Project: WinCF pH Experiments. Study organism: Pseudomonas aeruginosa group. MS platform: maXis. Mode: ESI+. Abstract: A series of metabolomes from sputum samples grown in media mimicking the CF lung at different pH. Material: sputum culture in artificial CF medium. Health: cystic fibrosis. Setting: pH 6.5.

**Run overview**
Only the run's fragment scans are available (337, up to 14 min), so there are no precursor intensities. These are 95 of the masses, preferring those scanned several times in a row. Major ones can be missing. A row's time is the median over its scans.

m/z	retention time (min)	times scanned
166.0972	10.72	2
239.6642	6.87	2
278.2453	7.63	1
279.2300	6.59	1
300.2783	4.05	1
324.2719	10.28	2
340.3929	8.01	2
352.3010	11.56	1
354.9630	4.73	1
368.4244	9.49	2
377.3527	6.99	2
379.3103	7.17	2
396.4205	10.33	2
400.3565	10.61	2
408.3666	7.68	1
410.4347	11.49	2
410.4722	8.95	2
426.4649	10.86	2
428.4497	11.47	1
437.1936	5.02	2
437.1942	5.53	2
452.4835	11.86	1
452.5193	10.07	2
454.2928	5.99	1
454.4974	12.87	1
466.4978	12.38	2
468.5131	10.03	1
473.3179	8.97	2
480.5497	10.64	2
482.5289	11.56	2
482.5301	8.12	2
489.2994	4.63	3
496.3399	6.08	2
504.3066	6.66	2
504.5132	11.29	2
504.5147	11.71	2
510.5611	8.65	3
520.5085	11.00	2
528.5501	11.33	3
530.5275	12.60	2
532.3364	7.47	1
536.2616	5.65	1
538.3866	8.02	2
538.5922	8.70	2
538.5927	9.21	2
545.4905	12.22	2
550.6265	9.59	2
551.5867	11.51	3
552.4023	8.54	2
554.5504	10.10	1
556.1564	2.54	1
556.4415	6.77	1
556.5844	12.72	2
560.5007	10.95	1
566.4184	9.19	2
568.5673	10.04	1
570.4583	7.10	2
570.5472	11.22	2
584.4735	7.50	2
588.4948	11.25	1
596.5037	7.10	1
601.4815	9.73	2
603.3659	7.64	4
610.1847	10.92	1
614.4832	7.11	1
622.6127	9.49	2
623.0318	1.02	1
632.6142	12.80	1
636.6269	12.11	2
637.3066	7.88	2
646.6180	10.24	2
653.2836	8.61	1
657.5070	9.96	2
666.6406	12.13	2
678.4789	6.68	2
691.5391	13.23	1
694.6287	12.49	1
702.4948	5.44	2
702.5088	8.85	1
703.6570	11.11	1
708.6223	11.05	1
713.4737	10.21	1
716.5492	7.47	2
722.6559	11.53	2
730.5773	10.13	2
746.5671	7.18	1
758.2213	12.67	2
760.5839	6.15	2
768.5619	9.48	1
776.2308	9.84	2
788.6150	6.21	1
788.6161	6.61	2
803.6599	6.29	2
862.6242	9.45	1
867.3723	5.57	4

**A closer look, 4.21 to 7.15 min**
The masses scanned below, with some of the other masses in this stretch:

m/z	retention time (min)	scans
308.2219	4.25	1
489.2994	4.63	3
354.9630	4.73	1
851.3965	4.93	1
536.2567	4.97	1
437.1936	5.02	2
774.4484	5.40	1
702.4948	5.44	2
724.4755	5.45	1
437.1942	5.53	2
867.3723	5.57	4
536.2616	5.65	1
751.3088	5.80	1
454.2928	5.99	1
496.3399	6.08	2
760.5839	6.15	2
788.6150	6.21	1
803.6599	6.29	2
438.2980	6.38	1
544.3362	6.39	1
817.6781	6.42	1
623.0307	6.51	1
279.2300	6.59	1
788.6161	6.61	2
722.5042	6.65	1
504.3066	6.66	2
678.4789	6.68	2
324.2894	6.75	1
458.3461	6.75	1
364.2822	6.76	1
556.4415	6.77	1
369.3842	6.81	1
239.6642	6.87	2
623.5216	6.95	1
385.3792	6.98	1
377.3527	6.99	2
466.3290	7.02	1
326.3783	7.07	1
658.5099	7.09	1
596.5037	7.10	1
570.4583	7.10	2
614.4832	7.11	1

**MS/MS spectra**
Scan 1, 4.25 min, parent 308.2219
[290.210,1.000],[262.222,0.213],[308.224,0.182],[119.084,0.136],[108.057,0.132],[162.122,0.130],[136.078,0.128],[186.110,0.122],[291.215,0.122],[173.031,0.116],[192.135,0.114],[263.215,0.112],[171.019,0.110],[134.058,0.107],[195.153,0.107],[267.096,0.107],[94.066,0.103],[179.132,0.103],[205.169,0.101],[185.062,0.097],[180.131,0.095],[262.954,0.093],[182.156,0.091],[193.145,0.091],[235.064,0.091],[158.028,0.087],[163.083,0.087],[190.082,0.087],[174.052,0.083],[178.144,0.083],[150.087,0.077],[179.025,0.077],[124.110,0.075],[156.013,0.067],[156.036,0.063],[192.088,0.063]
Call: Ion C18H30NO3+, likely [M+H]+ of C18H29NO3; structure open.

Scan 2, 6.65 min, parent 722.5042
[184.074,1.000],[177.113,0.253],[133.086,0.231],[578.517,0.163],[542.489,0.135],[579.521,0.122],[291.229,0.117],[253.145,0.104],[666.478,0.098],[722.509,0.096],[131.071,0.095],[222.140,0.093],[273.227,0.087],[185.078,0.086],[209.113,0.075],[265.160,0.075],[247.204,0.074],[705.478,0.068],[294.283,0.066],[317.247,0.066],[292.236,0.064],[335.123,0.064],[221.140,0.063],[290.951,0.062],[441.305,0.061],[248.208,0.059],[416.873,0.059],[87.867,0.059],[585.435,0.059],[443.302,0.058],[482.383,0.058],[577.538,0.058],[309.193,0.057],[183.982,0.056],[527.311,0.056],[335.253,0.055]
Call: Small ions: 133.086 C6H13O3+, 131.071 C6H11O3+. Often a marker: 133.086 (polyethylene glycol unit); isomers are possible.

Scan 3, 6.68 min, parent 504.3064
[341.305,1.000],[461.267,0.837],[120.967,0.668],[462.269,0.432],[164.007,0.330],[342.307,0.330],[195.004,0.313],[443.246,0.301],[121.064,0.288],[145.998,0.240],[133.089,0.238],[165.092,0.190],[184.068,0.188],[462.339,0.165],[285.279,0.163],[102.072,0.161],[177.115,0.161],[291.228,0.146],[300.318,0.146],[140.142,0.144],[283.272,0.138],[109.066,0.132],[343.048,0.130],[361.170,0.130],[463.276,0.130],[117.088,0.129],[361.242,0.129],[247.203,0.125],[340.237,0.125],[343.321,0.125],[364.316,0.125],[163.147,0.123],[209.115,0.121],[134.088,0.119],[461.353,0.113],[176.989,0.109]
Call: Probably LPE 18:0, C23H48NO7P, as [M+Na]+.

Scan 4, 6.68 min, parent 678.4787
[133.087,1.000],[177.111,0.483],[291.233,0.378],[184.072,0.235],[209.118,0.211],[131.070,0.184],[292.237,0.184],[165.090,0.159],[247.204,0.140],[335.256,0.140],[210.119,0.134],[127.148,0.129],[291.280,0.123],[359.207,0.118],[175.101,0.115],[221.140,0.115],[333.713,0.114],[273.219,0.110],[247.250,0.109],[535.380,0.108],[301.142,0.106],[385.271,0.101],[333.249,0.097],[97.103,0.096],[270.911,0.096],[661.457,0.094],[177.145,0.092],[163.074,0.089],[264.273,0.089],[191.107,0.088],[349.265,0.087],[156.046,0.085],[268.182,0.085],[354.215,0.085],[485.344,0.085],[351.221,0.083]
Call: Tentatively CC(C)CCCCCCc1ccc(OCCOCCOCCOCCOCCOCCOCCOCCOCCOCCO)cc1 or a related isomer (C35H64O11, [M+NH4]+).
Peaks: 127.148 = C9H19+; 131.070 = C6H11O3+; 133.087 = C6H13O3+; 163.074 = C10H11O2+; 165.090 = C10H13O2+; 177.111 = C8H17O4+; 191.107 = C12H15O2+; 209.118 = C12H17O3+; 221.140 = C13H19NO2+•; 247.204 = C17H27O+; 291.233 = C19H31O2+; 301.142 = C18H21O4+; 335.256 = C21H35O3+; 359.207 = C18H31O7+; 485.344 = C27H49O7+; 535.380 = C28H55O9+

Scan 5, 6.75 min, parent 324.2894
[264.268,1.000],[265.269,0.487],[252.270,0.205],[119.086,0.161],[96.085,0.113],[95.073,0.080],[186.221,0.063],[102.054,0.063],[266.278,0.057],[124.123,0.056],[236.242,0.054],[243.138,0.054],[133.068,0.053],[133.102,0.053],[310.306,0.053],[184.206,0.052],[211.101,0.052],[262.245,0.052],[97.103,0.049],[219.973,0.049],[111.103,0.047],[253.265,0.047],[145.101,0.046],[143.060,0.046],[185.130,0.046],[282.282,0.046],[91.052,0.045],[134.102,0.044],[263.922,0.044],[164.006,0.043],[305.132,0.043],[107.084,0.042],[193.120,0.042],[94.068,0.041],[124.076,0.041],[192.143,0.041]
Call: Ion formula C20H38NO2+; adduct and structure open.
Peaks: 119.086 = C9H11+; 124.076 = C7H10NO+; 145.101 = C11H13+; 184.206 = C12H26N+; 186.221 = C12H28N+; 264.268 = C18H34N+

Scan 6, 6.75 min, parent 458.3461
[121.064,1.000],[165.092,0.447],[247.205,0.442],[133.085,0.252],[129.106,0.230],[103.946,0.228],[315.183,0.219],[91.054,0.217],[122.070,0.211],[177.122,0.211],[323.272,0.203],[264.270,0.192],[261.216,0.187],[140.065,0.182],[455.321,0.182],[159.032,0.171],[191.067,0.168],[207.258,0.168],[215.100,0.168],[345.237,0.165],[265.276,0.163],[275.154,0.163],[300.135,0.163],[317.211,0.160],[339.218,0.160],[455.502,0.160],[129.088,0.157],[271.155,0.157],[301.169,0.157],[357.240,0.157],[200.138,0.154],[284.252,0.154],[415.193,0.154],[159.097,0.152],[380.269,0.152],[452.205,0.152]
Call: Best ion formula, uncertain: C25H48NO6+. Much of the strong signal is not assigned to this ion.

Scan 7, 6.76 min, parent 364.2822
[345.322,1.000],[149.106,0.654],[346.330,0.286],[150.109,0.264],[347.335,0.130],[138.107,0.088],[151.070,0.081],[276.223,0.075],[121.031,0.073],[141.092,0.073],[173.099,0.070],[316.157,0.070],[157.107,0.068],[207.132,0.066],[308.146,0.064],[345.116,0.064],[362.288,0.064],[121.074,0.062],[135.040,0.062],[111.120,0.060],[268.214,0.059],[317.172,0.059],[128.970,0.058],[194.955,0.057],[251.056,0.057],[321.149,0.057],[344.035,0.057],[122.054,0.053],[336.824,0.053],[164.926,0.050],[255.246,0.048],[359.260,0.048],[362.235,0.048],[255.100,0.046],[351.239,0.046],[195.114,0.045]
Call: Ion formula C20H39NNaO3+; adduct and structure open. Another ion of the same compound would help confirm this. Much of the strong signal is not assigned to this ion.

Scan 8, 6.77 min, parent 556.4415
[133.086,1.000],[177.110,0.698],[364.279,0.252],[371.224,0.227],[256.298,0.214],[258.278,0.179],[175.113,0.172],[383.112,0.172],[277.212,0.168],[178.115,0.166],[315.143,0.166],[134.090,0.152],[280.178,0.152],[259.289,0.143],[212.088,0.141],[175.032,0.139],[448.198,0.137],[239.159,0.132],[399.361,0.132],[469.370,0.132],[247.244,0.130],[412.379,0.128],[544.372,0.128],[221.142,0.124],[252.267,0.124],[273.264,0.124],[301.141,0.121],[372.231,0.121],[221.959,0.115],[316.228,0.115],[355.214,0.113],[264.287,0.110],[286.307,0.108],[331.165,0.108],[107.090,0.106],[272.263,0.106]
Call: Best ion formula, uncertain: C28H62NO9+. This scan alone may not settle the call.

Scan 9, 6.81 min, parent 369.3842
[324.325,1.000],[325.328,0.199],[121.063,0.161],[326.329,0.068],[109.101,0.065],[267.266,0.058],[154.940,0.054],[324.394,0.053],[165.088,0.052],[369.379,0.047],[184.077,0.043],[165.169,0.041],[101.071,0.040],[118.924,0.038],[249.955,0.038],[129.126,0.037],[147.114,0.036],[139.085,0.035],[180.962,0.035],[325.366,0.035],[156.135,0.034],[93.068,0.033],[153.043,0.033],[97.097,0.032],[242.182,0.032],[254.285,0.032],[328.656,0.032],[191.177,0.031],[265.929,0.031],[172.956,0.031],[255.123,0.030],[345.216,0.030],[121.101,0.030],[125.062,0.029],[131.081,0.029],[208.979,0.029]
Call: Ion C23H49N2O+, likely [M+H]+ of C23H48N2O; structure open.
Candidates for C23H48N2O [M+H]+, with the chance of each: Stearamidopropyl dimethylamine, CCCCCCCCCCCCCCCCCC(=O)NCCCN(C)C: 0.31; N-[3-(dimethylamino)propyl]-16-methylheptadecanamide, CC(C)CCCCCCCCCCCCCCC(=O)NCCCN(C)C: 0.13; N-[1-(dimethylamino)propan-2-yl]octadecanamide, CCCCCCCCCCCCCCCCCC(=O)NC(C)CN(C)C: 0.04; not listed: 0.52
Peaks: 109.101 = C8H13+; 324.325 = C21H42NO+

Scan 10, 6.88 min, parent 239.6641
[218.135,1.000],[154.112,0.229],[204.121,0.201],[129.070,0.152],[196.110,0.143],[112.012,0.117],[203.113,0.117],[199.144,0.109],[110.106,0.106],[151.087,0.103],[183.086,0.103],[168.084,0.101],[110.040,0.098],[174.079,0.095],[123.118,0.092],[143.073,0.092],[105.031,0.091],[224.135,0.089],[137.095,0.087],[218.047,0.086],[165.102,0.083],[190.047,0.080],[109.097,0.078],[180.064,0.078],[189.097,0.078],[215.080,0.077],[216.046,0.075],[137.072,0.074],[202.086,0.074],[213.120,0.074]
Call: No annotation.

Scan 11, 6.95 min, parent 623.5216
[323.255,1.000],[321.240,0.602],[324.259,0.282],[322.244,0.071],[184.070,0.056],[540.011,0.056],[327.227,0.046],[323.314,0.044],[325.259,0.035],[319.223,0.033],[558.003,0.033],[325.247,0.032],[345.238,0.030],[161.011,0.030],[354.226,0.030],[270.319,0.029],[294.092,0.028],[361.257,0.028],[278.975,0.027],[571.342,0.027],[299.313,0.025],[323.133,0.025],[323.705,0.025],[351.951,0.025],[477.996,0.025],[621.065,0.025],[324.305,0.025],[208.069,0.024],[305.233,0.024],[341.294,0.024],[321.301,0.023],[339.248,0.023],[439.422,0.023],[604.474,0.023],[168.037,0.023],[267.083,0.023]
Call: Ion formula C36H72NaO6+; adduct and structure open.
Peaks: 321.240 = C18H34NaO3+; 323.255 = C18H36NaO3+

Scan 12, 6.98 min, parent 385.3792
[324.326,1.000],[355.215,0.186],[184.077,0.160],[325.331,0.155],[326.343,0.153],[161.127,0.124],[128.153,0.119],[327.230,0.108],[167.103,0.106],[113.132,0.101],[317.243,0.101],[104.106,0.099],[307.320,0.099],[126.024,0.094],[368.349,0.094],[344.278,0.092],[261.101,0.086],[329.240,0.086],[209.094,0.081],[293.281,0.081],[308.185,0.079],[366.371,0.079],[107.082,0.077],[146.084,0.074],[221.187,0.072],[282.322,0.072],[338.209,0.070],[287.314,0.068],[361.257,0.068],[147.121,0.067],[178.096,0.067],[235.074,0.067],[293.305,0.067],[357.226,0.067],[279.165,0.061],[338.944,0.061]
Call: Small ions: 113.132 C8H17+, 104.106 C5H14NO+. Tentative formulas, best first: C23H49N2O2+ 0.15.

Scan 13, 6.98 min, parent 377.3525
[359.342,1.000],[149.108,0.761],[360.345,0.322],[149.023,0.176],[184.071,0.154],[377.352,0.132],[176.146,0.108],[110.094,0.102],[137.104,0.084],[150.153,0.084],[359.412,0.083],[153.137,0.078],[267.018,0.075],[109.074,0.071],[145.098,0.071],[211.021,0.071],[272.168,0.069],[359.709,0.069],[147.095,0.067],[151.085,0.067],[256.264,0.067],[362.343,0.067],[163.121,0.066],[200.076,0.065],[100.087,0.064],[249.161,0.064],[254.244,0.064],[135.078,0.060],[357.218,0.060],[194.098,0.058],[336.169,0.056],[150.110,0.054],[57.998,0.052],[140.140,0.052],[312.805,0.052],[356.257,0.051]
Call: Best ion formula, uncertain: C24H45N2O+.
Peaks: 149.108 = C9H13N2+; 256.264 = C16H34NO+; 359.342 = C24H43N2+; 377.352 = C24H45N2O+ (precursor)

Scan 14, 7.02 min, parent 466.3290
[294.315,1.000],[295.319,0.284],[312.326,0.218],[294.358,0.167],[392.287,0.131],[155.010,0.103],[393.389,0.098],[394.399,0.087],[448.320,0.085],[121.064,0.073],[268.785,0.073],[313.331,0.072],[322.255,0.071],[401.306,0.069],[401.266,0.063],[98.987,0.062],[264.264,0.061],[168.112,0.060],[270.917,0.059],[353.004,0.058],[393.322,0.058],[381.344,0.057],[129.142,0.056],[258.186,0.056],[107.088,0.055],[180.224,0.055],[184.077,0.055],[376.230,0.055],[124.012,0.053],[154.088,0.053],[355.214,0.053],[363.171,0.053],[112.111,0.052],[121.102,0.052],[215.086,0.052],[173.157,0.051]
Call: Probably LPE O-18:1, C23H48NO6P, as [M+H]+.
Peaks: 112.111 = C7H14N+; 121.064 = C8H9O+; 121.102 = C9H13+; 155.010 = C3H8O5P+; 294.315 = C20H40N+; 312.326 = C20H42NO+; 448.320 = C23H47NO5P+

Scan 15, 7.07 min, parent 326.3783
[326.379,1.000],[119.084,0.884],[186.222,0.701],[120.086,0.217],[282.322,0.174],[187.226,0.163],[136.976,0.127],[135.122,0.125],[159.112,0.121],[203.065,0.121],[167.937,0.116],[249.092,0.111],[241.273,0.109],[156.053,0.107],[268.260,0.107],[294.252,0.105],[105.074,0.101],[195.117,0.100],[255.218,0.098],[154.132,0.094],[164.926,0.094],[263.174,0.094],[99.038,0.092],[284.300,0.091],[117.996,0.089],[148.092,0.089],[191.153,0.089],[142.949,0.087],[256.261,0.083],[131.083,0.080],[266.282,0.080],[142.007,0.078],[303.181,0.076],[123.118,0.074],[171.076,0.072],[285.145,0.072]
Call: Ion formula C22H48N+; adduct and structure open.

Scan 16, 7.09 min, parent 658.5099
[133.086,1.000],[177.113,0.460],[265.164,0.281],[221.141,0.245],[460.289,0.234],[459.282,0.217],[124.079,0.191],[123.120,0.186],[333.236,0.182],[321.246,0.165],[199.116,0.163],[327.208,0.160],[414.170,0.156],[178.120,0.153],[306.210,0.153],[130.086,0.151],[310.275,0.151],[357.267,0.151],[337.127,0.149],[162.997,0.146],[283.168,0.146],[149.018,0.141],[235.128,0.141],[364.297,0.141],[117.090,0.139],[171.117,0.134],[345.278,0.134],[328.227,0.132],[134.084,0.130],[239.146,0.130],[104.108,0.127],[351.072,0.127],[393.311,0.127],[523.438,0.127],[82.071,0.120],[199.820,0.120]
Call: Best ion formula, uncertain: C33H72NO11+.
Peaks: 117.090 = C6H13O2+; 133.086 = C6H13O3+; 171.117 = C13H15+; 177.113 = C8H17O4+; 221.141 = C13H19NO2+•; 265.164 = C12H25O6+; 283.168 = C19H23O2+; 310.275 = C19H36NO2+; 321.246 = C23H31N+•; 328.227 = C21H30NO2+; 345.278 = C23H37O2+; 357.267 = C23H35NO2+•; 459.282 = C20H43O11+; 523.438 = C32H59O5+

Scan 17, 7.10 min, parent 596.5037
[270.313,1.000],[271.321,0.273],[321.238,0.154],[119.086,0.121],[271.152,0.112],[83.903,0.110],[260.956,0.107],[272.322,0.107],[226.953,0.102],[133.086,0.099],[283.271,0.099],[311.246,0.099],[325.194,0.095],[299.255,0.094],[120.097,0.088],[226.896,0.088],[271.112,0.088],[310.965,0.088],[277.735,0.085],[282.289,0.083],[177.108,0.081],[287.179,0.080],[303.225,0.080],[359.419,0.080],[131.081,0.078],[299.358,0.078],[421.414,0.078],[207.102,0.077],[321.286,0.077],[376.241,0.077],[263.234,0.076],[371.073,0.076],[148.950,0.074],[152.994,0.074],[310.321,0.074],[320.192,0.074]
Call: Small ions: 133.086 C6H13O3+, 131.081 C5H11N2O2+, 119.086 C9H11+.

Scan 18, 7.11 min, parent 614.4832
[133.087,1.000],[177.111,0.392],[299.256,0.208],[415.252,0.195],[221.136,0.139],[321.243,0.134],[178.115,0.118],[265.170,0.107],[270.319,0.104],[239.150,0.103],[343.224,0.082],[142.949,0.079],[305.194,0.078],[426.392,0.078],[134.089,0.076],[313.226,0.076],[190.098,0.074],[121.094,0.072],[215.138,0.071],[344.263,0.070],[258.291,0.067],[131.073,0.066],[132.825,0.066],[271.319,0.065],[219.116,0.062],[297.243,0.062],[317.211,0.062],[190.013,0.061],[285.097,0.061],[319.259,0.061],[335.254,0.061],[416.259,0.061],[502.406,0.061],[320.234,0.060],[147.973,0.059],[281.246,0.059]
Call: Ion C31H68NO10+, likely [M+NH4]+ of C31H64O10; structure open.
Candidates for C31H64O10 [M+NH4]+, with the chance of each: CCCCCCCCCCCCCOCCOCCOCCOCCOCCOCCOCCOCCOCCO: 0.20; not listed: 0.80
Peaks: 133.087 = C6H13O3+; 177.111 = C8H17O4+; 219.116 = C17H15+; 239.150 = C10H23O6+; 281.246 = C18H33O2+; 297.243 = C18H33O3+; 299.256 = C18H35O3+; 305.194 = C15H29O6+; 317.211 = C20H29O3+; 321.243 = C20H33O3+; 415.252 = C18H39O10+

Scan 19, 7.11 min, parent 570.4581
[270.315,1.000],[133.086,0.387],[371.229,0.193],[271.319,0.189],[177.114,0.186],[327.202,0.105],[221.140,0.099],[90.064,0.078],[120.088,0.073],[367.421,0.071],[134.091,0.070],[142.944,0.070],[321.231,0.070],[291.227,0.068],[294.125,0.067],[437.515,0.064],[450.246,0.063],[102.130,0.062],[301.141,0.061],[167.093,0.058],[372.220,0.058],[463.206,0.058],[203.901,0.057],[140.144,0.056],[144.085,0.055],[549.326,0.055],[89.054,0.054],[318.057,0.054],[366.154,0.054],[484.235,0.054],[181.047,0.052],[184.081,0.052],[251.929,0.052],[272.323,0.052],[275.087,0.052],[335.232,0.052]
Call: Best ion formula, uncertain: C29H64NO9+. This scan alone may not settle the call.
Peaks: 133.086 = C6H13O3+; 177.114 = C11H15NO+•; 184.081 = C5H14NO6+; 270.315 = C18H40N+; 327.202 = C14H31O8+; 371.229 = C16H35O9+

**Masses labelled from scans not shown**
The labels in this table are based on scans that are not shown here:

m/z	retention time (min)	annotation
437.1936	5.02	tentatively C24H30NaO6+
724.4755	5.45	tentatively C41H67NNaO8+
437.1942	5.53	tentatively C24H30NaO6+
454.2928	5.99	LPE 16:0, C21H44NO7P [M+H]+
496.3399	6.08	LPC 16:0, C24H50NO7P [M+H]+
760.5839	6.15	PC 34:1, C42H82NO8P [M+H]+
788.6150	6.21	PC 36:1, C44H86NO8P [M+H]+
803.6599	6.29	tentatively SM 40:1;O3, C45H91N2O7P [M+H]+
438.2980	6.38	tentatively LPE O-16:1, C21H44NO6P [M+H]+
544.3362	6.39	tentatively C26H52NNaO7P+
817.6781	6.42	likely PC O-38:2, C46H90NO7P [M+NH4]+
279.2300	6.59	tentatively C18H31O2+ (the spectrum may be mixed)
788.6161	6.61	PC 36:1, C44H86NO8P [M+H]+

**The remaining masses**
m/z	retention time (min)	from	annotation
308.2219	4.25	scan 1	probably C18H29NO3 [M+H]+
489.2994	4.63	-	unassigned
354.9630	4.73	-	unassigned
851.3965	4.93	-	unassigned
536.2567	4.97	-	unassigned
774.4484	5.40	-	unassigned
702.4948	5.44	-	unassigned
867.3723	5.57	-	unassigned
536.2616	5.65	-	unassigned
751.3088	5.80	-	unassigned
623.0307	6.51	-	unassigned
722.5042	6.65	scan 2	unassigned
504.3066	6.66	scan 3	likely LPE 18:0, C23H48NO7P [M+Na]+
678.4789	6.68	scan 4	tentatively CC(C)CCCCCCc1ccc(OCCOCCOCCOCCOCCOCCOCCOCCOCCOCCO)cc1 or an isomer, C35H64O11 [M+NH4]+, usually a lab contaminant
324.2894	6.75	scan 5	C20H38NO2+
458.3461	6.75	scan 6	tentatively C25H48NO6+ (the spectrum may be mixed)
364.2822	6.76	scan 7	probably C20H39NNaO3+ (the spectrum may be mixed)
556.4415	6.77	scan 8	tentatively C28H62NO9+
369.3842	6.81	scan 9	probably C23H48N2O [M+H]+
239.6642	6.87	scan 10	unassigned
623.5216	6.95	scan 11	C36H72NaO6+
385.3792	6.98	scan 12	unassigned
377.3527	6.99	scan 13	tentatively C24H45N2O+
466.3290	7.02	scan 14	likely LPE O-18:1, C23H48NO6P [M+H]+
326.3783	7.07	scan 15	probably C22H48N+
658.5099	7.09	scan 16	tentatively C33H72NO11+
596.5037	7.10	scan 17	unassigned
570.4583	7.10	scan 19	tentatively C29H64NO9+
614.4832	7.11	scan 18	probably C31H64O10 [M+NH4]+